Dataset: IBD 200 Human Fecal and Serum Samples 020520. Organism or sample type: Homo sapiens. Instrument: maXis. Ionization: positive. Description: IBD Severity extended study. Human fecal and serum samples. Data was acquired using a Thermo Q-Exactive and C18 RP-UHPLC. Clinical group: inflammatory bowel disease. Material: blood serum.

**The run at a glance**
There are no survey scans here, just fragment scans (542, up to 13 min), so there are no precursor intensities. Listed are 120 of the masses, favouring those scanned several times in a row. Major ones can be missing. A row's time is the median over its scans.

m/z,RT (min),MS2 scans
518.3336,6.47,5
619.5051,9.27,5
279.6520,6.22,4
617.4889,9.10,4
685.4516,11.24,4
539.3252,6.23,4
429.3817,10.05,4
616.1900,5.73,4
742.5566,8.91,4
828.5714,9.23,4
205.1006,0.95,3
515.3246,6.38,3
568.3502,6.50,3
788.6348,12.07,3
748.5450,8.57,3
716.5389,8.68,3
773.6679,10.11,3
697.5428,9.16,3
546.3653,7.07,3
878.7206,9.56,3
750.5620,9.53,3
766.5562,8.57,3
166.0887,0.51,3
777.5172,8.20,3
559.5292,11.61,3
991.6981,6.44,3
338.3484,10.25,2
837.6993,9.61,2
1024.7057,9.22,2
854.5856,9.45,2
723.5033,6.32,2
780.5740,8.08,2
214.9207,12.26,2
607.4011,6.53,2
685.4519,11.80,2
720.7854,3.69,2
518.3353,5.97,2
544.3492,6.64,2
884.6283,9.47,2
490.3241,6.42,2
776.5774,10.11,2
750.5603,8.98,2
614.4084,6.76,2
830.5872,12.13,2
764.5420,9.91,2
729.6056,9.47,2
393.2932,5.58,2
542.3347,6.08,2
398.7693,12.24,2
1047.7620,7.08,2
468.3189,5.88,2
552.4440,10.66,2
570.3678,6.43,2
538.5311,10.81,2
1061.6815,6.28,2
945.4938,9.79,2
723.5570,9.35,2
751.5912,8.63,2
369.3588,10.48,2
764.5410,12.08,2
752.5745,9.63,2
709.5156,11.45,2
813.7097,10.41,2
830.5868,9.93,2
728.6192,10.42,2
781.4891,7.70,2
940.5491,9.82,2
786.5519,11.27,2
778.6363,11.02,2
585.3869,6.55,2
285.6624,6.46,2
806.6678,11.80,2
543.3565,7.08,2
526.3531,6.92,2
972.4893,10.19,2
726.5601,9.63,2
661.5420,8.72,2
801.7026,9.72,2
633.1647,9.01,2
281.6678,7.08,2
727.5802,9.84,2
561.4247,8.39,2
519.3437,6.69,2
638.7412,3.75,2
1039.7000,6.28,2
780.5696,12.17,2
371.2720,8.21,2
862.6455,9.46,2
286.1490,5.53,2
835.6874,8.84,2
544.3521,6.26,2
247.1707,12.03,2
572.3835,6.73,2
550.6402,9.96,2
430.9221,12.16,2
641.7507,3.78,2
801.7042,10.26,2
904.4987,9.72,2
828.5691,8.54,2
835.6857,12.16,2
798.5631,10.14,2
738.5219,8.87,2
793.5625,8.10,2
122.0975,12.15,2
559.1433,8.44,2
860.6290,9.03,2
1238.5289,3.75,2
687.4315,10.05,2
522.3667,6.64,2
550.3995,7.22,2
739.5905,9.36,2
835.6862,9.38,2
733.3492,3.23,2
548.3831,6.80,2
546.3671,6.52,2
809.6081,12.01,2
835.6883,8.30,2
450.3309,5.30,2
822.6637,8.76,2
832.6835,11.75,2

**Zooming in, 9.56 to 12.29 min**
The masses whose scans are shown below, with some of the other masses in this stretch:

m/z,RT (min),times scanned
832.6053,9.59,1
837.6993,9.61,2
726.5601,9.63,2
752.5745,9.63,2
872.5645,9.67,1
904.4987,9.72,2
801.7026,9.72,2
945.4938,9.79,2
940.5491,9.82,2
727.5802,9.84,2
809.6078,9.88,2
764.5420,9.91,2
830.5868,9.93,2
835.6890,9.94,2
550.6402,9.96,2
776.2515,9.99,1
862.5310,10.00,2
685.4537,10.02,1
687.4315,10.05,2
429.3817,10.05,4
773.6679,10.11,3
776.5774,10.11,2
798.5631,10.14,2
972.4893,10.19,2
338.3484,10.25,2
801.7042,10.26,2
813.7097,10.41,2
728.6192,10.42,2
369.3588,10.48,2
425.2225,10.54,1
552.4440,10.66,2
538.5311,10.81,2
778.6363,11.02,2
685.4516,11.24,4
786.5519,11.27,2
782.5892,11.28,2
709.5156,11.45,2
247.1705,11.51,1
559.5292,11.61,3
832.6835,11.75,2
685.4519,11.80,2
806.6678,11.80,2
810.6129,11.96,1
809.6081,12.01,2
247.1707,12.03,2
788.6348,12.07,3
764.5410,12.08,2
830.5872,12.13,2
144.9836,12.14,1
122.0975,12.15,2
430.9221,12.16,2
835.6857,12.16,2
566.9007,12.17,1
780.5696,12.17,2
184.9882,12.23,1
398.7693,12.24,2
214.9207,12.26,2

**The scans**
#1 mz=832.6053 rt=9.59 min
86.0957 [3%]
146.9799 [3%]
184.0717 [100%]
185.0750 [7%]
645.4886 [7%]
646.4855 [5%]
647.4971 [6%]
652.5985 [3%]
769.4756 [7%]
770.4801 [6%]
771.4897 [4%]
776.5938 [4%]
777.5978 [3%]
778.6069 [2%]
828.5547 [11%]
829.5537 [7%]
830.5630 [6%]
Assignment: Tentatively the lipid PS 39:1 (C45H86NO10P, [M+H]+).
Annotated peaks:
- 647.4971 C36H72O7P+

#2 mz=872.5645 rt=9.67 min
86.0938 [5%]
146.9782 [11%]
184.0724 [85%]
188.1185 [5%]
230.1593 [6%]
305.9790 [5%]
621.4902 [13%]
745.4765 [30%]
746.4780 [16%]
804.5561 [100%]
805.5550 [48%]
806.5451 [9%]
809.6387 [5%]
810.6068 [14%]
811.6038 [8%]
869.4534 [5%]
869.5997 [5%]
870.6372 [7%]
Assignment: Tentative composition C48H84KNO8P+.
Annotated peaks:
- 805.5550 C45H83KO7P+ (C3HNO lost)
- 806.5451 C44H82KNO7P+ (C4H2O lost)

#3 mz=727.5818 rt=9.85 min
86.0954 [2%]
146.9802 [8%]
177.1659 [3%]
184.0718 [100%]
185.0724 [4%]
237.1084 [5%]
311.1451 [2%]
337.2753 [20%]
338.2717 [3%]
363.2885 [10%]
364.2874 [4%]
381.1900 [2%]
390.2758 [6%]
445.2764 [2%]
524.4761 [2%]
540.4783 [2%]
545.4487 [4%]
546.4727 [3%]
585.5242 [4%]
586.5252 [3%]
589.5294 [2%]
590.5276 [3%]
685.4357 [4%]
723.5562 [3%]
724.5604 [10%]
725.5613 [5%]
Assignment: Tentatively the lipid SM 36:3;O2 (C41H79N2O6P, [M+H]+).

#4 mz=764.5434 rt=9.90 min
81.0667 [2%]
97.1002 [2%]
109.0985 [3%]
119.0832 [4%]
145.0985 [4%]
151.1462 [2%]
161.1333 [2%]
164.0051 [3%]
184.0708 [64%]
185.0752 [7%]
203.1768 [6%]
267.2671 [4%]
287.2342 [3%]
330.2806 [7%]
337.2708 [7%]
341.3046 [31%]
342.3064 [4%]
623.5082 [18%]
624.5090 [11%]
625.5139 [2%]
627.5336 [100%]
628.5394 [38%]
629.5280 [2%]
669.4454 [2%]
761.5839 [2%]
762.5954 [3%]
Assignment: Tentatively the lipid PS 34:0 (C40H78NO10P, [M+H]+).
Annotated peaks:
- 330.2806 C22H36NO+
- 337.2708 C21H37O3+
- 341.3046 C21H41O3+

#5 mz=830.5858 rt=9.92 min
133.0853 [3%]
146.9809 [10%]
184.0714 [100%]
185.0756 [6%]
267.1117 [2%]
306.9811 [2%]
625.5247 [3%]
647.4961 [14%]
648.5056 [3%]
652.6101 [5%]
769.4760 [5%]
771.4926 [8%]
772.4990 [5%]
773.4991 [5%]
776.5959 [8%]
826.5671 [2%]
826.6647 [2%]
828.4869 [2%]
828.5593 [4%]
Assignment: Tentative composition C45H85NO10P+.

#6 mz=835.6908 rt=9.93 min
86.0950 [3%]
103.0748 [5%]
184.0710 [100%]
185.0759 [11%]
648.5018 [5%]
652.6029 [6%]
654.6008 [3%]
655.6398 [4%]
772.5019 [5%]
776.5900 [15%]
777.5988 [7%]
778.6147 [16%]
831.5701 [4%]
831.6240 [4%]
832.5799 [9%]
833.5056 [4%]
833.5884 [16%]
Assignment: Tentative composition C46H96N2O8P+. A better scan would help confirm this.
Annotated peaks:
- 103.0748 C5H11O2+
- 648.5018 C35H71NO7P+
- 652.6029 C44H78NO2+

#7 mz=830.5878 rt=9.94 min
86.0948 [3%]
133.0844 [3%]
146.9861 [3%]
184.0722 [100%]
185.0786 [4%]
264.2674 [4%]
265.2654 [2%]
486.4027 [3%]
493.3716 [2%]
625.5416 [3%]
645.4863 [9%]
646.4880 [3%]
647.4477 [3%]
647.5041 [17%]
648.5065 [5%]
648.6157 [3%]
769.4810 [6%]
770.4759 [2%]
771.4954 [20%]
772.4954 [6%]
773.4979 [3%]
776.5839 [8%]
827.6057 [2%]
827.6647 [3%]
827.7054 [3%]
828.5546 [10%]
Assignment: Tentative composition C45H85NO10P+.
Annotated peaks:
- 185.0786 C9H13O4+
- 776.5839 C42H83NO9P+ (C3H2O lost)

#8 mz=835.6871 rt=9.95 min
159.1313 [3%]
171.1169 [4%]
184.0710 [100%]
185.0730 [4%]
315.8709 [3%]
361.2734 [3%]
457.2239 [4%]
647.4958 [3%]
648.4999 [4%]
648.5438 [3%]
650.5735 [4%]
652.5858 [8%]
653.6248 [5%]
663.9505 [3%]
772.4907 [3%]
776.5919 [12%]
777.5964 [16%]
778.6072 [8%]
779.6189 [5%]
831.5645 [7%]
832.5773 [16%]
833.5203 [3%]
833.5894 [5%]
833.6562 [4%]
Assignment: Tentative composition C46H96N2O8P+.
Annotated peaks:
- 652.5858 C40H78NO5+
- 779.6189 C42H88N2O8P+ (C4H8 lost)

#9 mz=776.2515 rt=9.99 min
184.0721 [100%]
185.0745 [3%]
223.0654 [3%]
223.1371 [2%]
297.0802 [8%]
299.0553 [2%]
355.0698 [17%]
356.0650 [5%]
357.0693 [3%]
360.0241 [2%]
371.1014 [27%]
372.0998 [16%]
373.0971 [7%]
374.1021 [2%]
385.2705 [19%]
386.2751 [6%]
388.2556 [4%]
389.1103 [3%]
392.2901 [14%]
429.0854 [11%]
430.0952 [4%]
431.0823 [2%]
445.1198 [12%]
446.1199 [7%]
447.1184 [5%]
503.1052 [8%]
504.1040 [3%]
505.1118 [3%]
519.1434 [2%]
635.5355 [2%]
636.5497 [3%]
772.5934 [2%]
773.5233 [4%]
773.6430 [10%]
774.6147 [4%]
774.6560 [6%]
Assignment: Likely siloxane background ion. A better scan would help confirm this.

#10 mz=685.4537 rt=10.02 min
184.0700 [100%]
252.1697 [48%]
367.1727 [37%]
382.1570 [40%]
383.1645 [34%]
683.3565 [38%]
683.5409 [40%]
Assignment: Tentative composition C36H66N2O8P+. A better scan would help confirm this.

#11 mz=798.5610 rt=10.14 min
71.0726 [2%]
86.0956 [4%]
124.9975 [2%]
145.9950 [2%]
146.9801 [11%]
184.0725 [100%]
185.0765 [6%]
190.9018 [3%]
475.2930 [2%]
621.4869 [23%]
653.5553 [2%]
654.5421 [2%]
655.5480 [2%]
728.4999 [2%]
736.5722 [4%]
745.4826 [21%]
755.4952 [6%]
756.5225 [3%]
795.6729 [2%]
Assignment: Probably PC 36:4;O, C44H80NO9P, as [M+H]+.
Annotated peaks:
- 86.0956 C5H12N+

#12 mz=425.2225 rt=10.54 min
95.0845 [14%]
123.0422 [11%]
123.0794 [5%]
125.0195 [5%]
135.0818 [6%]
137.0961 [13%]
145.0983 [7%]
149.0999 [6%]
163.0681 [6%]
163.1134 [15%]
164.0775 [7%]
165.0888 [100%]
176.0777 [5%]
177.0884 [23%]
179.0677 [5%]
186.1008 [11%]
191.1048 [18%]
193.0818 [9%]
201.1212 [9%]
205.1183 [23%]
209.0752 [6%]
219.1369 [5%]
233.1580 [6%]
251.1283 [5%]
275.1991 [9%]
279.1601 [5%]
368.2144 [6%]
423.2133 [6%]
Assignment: Likely siloxane background ion. A better scan would help confirm this.

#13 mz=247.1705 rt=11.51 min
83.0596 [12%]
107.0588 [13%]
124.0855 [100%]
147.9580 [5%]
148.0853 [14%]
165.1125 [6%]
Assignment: Tentative composition C12H19N6+.
Annotated peaks:
- 83.0596 C4H7N2+
- 107.0588 C6H7N2+
- 124.0855 C6H10N3+
- 148.0853 C8H10N3+ (C4H9N3 lost)
- 165.1125 C8H13N4+ (C4H6N2 lost)

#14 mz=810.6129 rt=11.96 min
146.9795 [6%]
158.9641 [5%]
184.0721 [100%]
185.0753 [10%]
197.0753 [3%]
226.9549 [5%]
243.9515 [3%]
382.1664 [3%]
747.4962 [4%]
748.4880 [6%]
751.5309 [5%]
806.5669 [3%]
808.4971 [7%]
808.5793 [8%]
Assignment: Tentative composition C46H85NO8P+.
Annotated peaks:
- 751.5309 C43H76O8P+ (C3H9N lost)

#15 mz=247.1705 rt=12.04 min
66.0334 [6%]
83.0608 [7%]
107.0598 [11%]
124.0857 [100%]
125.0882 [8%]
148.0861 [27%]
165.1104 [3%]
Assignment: Tentative composition C12H19N6+.
Annotated peaks:
- 66.0334 C4H4N+
- 83.0608 C4H7N2+
- 107.0598 C6H7N2+
- 124.0857 C6H10N3+
- 148.0861 C8H10N3+ (C4H9N3 lost)

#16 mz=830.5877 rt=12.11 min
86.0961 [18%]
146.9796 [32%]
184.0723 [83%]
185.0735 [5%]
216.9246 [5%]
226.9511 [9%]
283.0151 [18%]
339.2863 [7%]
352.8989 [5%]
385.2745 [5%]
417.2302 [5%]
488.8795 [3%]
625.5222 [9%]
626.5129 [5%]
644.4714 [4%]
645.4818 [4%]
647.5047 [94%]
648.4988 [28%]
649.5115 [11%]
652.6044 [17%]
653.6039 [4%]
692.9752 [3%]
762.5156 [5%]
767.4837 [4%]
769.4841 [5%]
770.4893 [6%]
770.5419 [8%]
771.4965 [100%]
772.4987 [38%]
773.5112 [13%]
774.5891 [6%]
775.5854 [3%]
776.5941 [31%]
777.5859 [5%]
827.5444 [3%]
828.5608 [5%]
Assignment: Tentative composition C45H85NO10P+. A better scan would help confirm this.
Annotated peaks:
- 86.0961 C5H12N+
- 283.0151 C15H8O4P+
- 339.2863 C21H39O3+
- 625.5222 C34H74O7P+
- 626.5129 C33H73NO7P+
- 645.4818 C36H70O7P+
- 652.6044 C44H78NO2+

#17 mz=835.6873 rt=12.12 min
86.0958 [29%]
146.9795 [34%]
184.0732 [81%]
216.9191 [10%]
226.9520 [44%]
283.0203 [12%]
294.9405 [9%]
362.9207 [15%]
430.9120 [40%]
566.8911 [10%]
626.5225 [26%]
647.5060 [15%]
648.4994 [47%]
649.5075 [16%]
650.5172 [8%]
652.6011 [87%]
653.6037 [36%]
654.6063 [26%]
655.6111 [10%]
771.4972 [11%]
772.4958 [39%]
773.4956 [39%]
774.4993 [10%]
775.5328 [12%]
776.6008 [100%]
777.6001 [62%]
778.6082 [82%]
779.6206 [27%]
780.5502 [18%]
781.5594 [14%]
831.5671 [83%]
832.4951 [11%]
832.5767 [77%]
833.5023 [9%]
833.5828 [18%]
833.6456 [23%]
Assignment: Tentative composition C46H96N2O8P+.

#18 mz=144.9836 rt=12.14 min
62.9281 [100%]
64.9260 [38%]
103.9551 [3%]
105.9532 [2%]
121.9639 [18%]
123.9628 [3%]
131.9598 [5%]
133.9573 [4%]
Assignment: Likely inorganic or metal-containing ion.

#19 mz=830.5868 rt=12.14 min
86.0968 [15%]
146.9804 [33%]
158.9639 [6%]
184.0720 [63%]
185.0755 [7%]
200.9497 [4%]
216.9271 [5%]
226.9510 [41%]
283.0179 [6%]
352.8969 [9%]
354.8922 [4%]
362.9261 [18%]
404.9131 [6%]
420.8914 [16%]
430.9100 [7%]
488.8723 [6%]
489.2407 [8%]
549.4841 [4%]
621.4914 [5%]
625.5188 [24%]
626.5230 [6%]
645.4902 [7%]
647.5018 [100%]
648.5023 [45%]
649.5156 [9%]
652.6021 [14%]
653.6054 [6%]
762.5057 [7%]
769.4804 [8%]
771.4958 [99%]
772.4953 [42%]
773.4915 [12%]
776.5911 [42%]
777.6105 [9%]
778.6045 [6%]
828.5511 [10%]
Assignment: Tentative composition C45H85NO10P+.
Annotated peaks:
- 86.0968 C5H12N+
- 625.5188 C34H74O7P+
- 652.6021 C44H78NO2+

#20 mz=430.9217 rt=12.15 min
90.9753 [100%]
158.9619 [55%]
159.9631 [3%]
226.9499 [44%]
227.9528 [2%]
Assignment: Likely inorganic or metal-containing ion.

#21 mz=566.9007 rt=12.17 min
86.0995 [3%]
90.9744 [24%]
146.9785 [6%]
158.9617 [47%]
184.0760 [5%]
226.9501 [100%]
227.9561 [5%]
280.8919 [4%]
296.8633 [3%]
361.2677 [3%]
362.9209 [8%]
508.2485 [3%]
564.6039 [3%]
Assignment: Likely inorganic or metal-containing ion.

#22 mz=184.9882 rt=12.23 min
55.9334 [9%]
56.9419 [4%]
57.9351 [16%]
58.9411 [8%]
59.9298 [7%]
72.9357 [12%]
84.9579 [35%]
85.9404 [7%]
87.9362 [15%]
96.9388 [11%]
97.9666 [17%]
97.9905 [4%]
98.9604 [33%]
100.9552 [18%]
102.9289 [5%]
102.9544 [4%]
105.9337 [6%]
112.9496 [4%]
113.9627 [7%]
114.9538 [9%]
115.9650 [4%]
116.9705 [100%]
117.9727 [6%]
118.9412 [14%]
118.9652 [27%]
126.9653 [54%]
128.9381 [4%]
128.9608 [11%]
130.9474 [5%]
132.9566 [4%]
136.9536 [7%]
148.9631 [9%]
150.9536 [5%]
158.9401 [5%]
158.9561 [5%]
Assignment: Likely inorganic or metal-containing ion. A better scan would help confirm this.

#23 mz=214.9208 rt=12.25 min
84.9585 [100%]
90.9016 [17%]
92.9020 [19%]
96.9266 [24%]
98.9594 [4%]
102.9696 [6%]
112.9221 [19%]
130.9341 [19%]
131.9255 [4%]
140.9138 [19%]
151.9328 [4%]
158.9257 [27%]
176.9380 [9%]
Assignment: Likely inorganic or metal-containing ion.

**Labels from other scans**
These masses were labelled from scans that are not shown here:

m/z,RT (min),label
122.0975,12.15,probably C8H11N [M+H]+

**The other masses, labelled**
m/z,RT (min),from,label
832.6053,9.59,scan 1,"tentatively PS 39:1, C45H86NO10P [M+H]+"
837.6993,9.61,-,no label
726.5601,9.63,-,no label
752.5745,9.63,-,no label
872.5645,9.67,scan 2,tentatively C48H84KNO8P+
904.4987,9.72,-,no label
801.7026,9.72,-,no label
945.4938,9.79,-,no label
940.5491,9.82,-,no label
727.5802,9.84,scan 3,"tentatively SM 36:3;O2, C41H79N2O6P [M+H]+"
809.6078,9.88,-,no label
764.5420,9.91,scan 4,"tentatively PS 34:0, C40H78NO10P [M+H]+"
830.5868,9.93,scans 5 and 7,tentatively C45H85NO10P+
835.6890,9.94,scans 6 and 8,tentatively C46H96N2O8P+
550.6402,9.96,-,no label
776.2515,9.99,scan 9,probably a siloxane background ion
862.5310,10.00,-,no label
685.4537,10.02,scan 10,tentatively C36H66N2O8P+
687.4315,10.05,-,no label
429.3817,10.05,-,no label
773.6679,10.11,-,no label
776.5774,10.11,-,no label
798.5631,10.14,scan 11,"likely PC 36:4;O, C44H80NO9P [M+H]+"
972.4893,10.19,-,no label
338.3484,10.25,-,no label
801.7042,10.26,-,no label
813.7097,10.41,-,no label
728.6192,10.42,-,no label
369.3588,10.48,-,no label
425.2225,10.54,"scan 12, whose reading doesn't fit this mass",no label
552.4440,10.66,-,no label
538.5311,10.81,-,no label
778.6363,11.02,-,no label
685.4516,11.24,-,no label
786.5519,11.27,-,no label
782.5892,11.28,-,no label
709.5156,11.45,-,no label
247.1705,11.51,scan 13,tentatively C12H19N6+
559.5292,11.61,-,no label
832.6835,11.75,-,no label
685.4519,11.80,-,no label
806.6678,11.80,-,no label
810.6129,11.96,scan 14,tentatively C46H85NO8P+
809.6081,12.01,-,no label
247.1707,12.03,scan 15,tentatively C12H19N6+
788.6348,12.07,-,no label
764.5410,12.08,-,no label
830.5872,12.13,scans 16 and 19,tentatively C45H85NO10P+
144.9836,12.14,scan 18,probably an inorganic or metal-containing ion
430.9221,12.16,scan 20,probably an inorganic or metal-containing ion
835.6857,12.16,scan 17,tentatively C46H96N2O8P+
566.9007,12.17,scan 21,probably an inorganic or metal-containing ion
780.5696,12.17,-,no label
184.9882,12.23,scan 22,probably an inorganic or metal-containing ion
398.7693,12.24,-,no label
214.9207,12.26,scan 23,probably an inorganic or metal-containing ion